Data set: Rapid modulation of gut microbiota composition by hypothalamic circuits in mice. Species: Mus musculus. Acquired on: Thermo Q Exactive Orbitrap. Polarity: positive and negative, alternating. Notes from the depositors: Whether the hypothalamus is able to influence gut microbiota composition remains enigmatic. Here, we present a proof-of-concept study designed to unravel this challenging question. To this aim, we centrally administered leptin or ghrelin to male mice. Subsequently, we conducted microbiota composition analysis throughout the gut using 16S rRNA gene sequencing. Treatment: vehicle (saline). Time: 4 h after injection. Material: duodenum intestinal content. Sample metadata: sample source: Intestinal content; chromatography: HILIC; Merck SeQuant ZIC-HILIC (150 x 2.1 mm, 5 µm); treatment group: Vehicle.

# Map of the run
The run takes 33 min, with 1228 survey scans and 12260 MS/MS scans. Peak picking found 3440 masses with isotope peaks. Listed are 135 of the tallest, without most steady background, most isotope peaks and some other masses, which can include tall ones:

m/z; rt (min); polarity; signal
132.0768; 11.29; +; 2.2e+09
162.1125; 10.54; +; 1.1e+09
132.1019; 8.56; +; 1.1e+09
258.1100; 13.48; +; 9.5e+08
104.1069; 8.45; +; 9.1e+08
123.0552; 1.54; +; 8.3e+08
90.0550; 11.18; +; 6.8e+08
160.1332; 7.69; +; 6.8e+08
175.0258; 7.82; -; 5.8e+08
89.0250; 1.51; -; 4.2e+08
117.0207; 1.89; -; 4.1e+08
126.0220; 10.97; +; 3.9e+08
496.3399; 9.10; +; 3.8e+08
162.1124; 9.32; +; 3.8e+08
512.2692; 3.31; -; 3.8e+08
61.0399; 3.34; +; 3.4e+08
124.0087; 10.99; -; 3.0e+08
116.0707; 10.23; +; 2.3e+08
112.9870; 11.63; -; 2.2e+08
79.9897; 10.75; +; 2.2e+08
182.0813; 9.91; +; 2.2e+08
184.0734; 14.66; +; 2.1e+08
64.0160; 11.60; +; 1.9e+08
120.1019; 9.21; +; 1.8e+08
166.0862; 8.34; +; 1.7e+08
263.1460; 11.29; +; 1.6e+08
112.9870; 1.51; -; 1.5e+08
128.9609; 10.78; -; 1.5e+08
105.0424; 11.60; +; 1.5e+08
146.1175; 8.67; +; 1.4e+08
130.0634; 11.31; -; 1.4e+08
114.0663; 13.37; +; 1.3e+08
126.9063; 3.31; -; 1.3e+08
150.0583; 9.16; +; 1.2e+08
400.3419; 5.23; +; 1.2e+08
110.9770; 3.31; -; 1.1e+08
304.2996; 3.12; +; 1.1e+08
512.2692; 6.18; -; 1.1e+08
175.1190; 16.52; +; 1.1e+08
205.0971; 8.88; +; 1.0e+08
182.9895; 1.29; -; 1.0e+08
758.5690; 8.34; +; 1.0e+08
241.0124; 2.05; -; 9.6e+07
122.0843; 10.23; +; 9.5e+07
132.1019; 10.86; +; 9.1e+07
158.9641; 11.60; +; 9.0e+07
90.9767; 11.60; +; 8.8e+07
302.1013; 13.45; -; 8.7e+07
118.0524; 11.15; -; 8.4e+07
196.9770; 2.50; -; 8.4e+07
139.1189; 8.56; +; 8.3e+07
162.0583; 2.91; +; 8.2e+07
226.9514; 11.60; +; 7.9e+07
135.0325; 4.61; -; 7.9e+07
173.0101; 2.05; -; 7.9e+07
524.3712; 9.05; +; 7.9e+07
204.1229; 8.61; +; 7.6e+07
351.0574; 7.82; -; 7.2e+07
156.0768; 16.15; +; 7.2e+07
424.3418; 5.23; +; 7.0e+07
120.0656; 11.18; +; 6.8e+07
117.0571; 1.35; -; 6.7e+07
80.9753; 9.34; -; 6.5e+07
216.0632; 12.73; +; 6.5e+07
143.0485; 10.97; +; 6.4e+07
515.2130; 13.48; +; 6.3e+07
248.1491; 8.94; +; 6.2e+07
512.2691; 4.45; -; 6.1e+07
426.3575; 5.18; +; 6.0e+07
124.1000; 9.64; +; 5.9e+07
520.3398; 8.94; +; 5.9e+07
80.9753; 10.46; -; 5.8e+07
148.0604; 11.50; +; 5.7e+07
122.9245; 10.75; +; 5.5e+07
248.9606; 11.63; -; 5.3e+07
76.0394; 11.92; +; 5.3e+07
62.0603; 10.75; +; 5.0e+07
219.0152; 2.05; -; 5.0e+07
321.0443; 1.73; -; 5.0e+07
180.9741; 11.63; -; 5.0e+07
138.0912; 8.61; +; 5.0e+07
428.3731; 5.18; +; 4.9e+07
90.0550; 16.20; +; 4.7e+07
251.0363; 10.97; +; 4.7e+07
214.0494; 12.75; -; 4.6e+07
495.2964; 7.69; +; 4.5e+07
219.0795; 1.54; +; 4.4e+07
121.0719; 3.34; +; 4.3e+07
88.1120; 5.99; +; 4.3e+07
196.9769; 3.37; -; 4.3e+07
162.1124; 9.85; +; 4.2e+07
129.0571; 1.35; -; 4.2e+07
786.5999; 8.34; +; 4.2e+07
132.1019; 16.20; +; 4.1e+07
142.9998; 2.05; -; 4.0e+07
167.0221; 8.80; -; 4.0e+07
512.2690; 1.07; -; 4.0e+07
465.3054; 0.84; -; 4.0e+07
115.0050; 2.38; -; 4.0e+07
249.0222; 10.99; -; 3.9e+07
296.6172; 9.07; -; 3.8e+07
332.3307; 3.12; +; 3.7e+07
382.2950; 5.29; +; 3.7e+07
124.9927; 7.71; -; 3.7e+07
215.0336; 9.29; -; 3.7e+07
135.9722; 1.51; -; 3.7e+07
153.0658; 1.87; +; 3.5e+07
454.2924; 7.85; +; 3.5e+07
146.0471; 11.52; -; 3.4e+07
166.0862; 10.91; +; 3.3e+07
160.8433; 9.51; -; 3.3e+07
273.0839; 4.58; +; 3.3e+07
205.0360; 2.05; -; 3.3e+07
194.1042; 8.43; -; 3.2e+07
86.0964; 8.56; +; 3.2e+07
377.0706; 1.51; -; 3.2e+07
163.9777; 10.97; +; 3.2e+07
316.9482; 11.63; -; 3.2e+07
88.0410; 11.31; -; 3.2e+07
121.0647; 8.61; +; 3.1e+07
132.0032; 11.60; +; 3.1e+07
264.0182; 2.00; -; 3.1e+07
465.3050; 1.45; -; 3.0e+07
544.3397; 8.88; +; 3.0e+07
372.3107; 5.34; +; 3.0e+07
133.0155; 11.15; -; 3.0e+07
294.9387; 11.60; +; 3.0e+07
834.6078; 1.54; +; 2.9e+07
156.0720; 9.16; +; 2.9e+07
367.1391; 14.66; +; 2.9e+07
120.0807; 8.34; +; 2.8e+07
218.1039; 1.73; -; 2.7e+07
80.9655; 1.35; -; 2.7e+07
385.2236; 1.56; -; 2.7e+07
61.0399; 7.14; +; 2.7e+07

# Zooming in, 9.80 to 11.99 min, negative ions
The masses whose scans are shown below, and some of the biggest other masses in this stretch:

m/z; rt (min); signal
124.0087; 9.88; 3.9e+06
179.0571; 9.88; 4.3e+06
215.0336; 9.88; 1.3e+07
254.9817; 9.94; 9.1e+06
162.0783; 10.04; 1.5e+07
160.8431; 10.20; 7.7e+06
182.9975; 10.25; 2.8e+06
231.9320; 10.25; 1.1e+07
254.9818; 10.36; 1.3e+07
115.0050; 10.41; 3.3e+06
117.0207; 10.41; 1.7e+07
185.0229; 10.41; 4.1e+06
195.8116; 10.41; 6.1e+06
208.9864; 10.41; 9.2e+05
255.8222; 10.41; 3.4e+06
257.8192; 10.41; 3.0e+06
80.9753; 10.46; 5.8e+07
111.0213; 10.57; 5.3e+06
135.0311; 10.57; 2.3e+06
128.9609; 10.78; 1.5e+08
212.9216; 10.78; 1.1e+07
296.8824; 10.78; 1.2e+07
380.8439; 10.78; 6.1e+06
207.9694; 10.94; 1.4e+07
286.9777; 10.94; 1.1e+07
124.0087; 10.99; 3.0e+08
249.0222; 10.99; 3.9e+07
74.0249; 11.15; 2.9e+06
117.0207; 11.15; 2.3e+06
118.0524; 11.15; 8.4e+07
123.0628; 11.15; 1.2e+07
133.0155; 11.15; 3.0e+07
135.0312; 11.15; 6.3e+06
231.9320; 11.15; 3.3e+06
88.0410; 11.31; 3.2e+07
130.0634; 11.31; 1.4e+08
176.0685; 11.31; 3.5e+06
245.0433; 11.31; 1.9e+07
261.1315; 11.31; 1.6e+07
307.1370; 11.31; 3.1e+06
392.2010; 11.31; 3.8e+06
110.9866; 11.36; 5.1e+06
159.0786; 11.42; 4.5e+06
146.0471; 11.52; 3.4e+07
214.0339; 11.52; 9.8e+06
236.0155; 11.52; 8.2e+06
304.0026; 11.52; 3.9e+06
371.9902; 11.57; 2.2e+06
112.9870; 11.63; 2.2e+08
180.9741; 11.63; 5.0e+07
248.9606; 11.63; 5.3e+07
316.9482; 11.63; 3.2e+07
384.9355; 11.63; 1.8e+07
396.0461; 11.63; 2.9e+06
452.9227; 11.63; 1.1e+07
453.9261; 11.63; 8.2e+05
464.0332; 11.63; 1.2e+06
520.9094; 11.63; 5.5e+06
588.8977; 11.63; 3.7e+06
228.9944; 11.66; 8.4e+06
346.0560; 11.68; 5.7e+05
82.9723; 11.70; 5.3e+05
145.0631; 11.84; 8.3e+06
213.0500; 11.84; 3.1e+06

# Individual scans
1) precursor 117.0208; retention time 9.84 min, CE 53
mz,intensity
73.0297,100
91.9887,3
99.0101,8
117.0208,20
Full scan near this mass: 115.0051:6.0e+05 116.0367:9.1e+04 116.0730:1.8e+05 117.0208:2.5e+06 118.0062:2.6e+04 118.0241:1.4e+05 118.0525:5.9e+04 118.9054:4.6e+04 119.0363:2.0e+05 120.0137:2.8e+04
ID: Tentative composition C5HN4-. Another ion of the same compound would help confirm this.

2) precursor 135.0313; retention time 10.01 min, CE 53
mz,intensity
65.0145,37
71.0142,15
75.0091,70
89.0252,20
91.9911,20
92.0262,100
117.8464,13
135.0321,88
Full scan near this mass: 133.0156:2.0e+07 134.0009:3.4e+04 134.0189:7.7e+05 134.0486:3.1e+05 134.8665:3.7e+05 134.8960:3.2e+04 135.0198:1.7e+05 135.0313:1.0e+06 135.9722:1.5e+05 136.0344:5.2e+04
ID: Ion formula C5H3N4O-; adduct and structure open.

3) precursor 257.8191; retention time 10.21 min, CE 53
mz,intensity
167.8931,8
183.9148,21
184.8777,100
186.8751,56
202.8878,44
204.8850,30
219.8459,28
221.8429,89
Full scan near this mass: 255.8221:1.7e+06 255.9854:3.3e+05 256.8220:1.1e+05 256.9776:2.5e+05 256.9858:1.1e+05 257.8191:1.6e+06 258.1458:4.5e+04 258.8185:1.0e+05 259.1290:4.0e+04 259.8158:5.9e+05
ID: Likely inorganic or metal-containing ion. Confidence 0.80.

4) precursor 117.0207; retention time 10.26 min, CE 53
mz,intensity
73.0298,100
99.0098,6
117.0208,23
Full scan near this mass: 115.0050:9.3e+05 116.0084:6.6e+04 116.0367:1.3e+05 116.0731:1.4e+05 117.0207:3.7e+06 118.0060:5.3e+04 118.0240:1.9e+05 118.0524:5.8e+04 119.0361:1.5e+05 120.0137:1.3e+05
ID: Tentative composition C5HN4-. Another ion of the same compound would help confirm this.

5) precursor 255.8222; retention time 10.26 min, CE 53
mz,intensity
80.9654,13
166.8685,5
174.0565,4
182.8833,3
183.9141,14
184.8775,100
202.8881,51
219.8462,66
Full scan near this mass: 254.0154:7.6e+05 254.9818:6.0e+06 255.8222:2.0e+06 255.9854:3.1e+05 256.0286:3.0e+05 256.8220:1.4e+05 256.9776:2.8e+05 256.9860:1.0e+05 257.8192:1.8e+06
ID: Likely inorganic or metal-containing ion. Confidence 0.80.

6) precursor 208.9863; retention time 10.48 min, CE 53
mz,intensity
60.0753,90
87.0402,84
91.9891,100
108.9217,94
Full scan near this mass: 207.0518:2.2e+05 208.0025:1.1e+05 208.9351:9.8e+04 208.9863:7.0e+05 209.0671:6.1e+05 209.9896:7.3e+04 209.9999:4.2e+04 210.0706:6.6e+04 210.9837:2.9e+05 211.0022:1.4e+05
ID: Tentative composition C6H6ClO6-. Another ion of the same compound would help confirm this. Much of the strong signal is not assigned to this ion.

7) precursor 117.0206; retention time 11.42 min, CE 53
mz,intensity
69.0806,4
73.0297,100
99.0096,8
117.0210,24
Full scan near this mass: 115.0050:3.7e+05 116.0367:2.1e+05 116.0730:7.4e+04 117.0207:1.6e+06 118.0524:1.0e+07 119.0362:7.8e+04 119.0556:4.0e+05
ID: Ion formula C5HN4-; adduct and structure open. Another ion of the same compound would help confirm this.

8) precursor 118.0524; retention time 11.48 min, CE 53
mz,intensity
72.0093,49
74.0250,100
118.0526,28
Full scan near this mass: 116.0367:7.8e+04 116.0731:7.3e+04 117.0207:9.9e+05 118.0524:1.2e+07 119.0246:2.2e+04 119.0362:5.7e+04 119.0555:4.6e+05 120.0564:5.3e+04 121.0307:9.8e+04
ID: Low-mass fragments fit 74.0250 C2H4NO2-, 72.0093 C2H2NO2-. Possible markers: 74.0250 (glycinate).

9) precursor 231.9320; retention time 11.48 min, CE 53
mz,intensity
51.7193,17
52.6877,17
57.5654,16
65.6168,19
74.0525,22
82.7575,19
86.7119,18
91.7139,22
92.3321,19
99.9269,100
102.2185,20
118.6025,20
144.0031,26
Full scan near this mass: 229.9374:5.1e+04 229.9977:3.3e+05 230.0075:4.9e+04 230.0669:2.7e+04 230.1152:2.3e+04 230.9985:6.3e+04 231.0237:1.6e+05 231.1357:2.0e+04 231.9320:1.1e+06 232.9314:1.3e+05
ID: Likely inorganic or metal-containing ion. A better scan would help confirm this. Confidence 0.78.

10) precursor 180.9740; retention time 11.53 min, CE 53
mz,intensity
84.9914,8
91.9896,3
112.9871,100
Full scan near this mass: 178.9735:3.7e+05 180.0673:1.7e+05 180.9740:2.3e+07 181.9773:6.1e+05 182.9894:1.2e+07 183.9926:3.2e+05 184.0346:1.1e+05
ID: Likely inorganic or metal-containing ion. A better scan would help confirm this. Confidence 0.78.

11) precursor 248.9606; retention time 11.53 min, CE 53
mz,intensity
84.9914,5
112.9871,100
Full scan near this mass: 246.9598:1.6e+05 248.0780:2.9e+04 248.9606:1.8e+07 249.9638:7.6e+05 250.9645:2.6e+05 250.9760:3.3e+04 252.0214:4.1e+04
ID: Likely inorganic or metal-containing ion. Confidence 0.80.

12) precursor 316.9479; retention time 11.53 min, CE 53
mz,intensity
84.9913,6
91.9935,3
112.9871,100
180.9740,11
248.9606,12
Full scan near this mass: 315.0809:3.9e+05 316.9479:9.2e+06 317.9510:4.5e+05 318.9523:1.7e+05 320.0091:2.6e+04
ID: Likely salt cluster ion: C5HO6F6Na2-. Confidence 0.95.

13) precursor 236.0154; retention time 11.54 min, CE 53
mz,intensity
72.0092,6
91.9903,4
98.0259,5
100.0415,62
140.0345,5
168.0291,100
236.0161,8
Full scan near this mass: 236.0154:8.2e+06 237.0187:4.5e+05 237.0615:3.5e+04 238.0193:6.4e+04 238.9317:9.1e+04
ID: Likely salt cluster ion: C6H8NO6Na2-. Confidence 0.97.

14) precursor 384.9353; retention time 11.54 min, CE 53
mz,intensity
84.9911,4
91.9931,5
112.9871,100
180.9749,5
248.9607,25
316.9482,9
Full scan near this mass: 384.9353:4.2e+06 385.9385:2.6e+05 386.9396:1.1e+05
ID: Likely salt cluster ion: C6O6F9Na2-. Confidence 0.96.

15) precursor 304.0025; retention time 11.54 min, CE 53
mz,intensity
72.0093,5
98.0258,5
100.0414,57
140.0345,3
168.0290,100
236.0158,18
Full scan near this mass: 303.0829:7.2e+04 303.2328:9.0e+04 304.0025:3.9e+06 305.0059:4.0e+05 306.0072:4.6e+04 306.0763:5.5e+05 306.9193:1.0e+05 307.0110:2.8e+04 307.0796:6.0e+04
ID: Likely salt cluster ion: C7H9NO8Na3-. Confidence 0.97.

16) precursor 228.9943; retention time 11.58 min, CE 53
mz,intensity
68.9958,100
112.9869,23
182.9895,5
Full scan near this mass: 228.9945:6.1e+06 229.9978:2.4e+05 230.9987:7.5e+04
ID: Tentative composition C4H3F6O4-. Confidence 0.84.
Peaks: 182.9895 C3HF6O2-; 68.9958 CF3-

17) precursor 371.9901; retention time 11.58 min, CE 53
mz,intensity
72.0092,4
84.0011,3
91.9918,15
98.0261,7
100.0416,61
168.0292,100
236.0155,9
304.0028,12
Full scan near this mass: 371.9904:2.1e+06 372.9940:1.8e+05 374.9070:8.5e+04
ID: Likely salt cluster ion: C8H10NO10Na4-. Confidence 0.96.

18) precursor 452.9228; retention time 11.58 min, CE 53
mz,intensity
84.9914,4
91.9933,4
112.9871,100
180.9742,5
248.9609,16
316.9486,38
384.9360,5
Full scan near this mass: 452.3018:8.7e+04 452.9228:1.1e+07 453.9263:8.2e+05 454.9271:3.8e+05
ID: Likely inorganic or metal-containing ion. Confidence 0.80.

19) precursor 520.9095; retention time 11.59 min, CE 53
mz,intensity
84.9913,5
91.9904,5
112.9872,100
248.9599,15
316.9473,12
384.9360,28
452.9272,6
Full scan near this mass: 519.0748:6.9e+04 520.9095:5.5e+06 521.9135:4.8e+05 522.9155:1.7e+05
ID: Likely inorganic or metal-containing ion. Confidence 0.80.

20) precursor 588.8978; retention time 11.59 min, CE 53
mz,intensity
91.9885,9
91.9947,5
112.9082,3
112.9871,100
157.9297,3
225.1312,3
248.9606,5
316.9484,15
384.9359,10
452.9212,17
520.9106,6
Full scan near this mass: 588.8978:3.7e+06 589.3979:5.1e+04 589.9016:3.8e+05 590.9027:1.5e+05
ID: Likely inorganic or metal-containing ion. Confidence 0.80.

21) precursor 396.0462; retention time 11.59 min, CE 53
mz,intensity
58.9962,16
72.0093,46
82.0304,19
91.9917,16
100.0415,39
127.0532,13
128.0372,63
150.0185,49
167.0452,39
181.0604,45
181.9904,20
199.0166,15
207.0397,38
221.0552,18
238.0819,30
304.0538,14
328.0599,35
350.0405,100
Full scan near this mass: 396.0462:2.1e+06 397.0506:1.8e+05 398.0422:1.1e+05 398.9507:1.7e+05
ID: Likely magnesium adduct ion: MgC14H15N3O7Cl-. Confidence 0.53.

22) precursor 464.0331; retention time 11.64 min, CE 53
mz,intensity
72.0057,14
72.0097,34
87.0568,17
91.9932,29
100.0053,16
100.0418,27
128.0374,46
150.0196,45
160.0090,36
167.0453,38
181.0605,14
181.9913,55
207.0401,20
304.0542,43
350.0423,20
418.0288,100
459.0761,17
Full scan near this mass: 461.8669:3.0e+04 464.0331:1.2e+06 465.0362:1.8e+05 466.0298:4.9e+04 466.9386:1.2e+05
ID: Precursor loses CH2O2 to 418.0288. Low-mass fragments fit 87.0568 C3H7N2O-, 72.0097 C2H2NO2-.

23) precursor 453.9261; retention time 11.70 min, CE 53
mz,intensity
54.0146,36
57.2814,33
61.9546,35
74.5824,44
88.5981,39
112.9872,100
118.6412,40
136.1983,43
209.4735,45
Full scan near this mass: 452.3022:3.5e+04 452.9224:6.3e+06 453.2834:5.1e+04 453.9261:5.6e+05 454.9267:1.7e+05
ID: Likely inorganic or metal-containing ion. A better scan would help confirm this. Confidence 0.78.

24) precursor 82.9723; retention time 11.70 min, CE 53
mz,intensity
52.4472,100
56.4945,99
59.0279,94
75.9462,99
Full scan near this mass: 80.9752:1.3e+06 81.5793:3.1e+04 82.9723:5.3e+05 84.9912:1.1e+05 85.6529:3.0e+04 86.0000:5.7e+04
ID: Likely inorganic or metal-containing ion. A better scan would help confirm this. Confidence 0.78.

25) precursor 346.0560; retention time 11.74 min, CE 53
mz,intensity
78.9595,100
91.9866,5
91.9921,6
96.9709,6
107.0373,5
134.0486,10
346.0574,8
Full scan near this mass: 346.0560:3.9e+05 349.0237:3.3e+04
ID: [M-H]- of C10H14N5O7P, probably adenosine 5'-monophosphate, Nc1ncnc2c1ncn2C1OC(COP(=O)(O)O)C(O)C1O. Confidence 0.84. Likely class: Purine nucleotides.
Peaks: 346.0574 C10H13N5O7P- (precursor); 78.9595 O3P- metaphosphate
Chance of each structure for C10H14N5O7P [M-H]-: adenosine 5'-monophosphate, Nc1ncnc2c1ncn2C1OC(COP(=O)(O)O)C(O)C1O, p=0.84; none of these, p=0.16

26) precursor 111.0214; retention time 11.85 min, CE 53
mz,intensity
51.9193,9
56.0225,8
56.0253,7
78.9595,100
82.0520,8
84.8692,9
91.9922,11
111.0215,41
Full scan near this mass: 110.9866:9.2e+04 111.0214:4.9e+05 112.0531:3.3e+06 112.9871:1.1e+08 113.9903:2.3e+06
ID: Likely inorganic or metal-containing ion. A better scan would help confirm this. Confidence 0.78.

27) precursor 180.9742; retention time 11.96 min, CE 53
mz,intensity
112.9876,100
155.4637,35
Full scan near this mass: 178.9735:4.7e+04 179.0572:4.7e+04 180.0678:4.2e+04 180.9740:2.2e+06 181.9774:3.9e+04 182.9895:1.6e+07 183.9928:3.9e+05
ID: Likely inorganic or metal-containing ion. A better scan would help confirm this. Confidence 0.78.

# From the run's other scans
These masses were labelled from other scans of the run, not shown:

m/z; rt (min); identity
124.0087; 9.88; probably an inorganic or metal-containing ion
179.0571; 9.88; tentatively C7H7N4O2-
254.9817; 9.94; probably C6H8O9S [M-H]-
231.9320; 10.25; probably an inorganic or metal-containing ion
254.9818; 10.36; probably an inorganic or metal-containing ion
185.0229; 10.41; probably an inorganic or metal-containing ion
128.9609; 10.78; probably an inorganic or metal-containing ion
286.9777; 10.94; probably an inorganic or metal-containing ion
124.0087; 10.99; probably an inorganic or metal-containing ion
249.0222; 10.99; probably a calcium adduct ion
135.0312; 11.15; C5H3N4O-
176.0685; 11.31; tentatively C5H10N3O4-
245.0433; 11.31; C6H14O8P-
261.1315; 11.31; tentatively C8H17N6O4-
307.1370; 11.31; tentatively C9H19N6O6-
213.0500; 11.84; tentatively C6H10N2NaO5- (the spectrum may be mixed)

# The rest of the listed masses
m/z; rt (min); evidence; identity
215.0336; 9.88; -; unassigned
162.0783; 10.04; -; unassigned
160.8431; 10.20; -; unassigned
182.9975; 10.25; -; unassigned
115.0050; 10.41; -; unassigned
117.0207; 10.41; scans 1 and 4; tentatively C5HN4-
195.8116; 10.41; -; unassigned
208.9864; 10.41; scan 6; tentatively C6H6ClO6- (the spectrum may be mixed)
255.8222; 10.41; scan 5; probably an inorganic or metal-containing ion
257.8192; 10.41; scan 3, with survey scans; probably an isotope peak of 255.8222
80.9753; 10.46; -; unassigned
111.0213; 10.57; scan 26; probably an inorganic or metal-containing ion
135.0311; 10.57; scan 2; probably C5H3N4O-
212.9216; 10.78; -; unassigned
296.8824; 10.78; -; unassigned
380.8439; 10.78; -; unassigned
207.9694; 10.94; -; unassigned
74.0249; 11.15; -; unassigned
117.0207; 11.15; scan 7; probably C5HN4-
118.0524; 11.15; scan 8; unassigned
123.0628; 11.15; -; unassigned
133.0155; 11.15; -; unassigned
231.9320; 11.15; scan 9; probably an inorganic or metal-containing ion
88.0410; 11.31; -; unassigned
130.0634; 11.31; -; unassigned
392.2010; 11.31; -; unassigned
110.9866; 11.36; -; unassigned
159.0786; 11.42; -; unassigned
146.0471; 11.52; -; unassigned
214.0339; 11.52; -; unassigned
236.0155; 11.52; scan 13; probably a salt cluster ion
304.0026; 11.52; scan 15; probably a salt cluster ion
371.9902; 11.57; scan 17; probably a salt cluster ion
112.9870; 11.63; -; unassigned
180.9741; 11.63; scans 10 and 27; probably an inorganic or metal-containing ion
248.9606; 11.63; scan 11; probably an inorganic or metal-containing ion
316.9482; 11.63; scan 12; probably a salt cluster ion
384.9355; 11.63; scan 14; probably a salt cluster ion
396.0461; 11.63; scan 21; probably a magnesium adduct ion
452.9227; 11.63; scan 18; probably an inorganic or metal-containing ion
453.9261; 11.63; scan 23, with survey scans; probably an isotope peak of 452.9227
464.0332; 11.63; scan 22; unassigned
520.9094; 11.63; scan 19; probably an inorganic or metal-containing ion
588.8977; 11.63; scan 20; probably an inorganic or metal-containing ion
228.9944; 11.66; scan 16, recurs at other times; tentatively C4H3F6O4- (perhaps background, or a peak's tail)
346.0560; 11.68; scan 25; likely adenosine 5'-monophosphate, C10H14N5O7P [M-H]-
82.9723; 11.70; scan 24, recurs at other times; probably an inorganic or metal-containing ion (perhaps background, or a peak's tail)
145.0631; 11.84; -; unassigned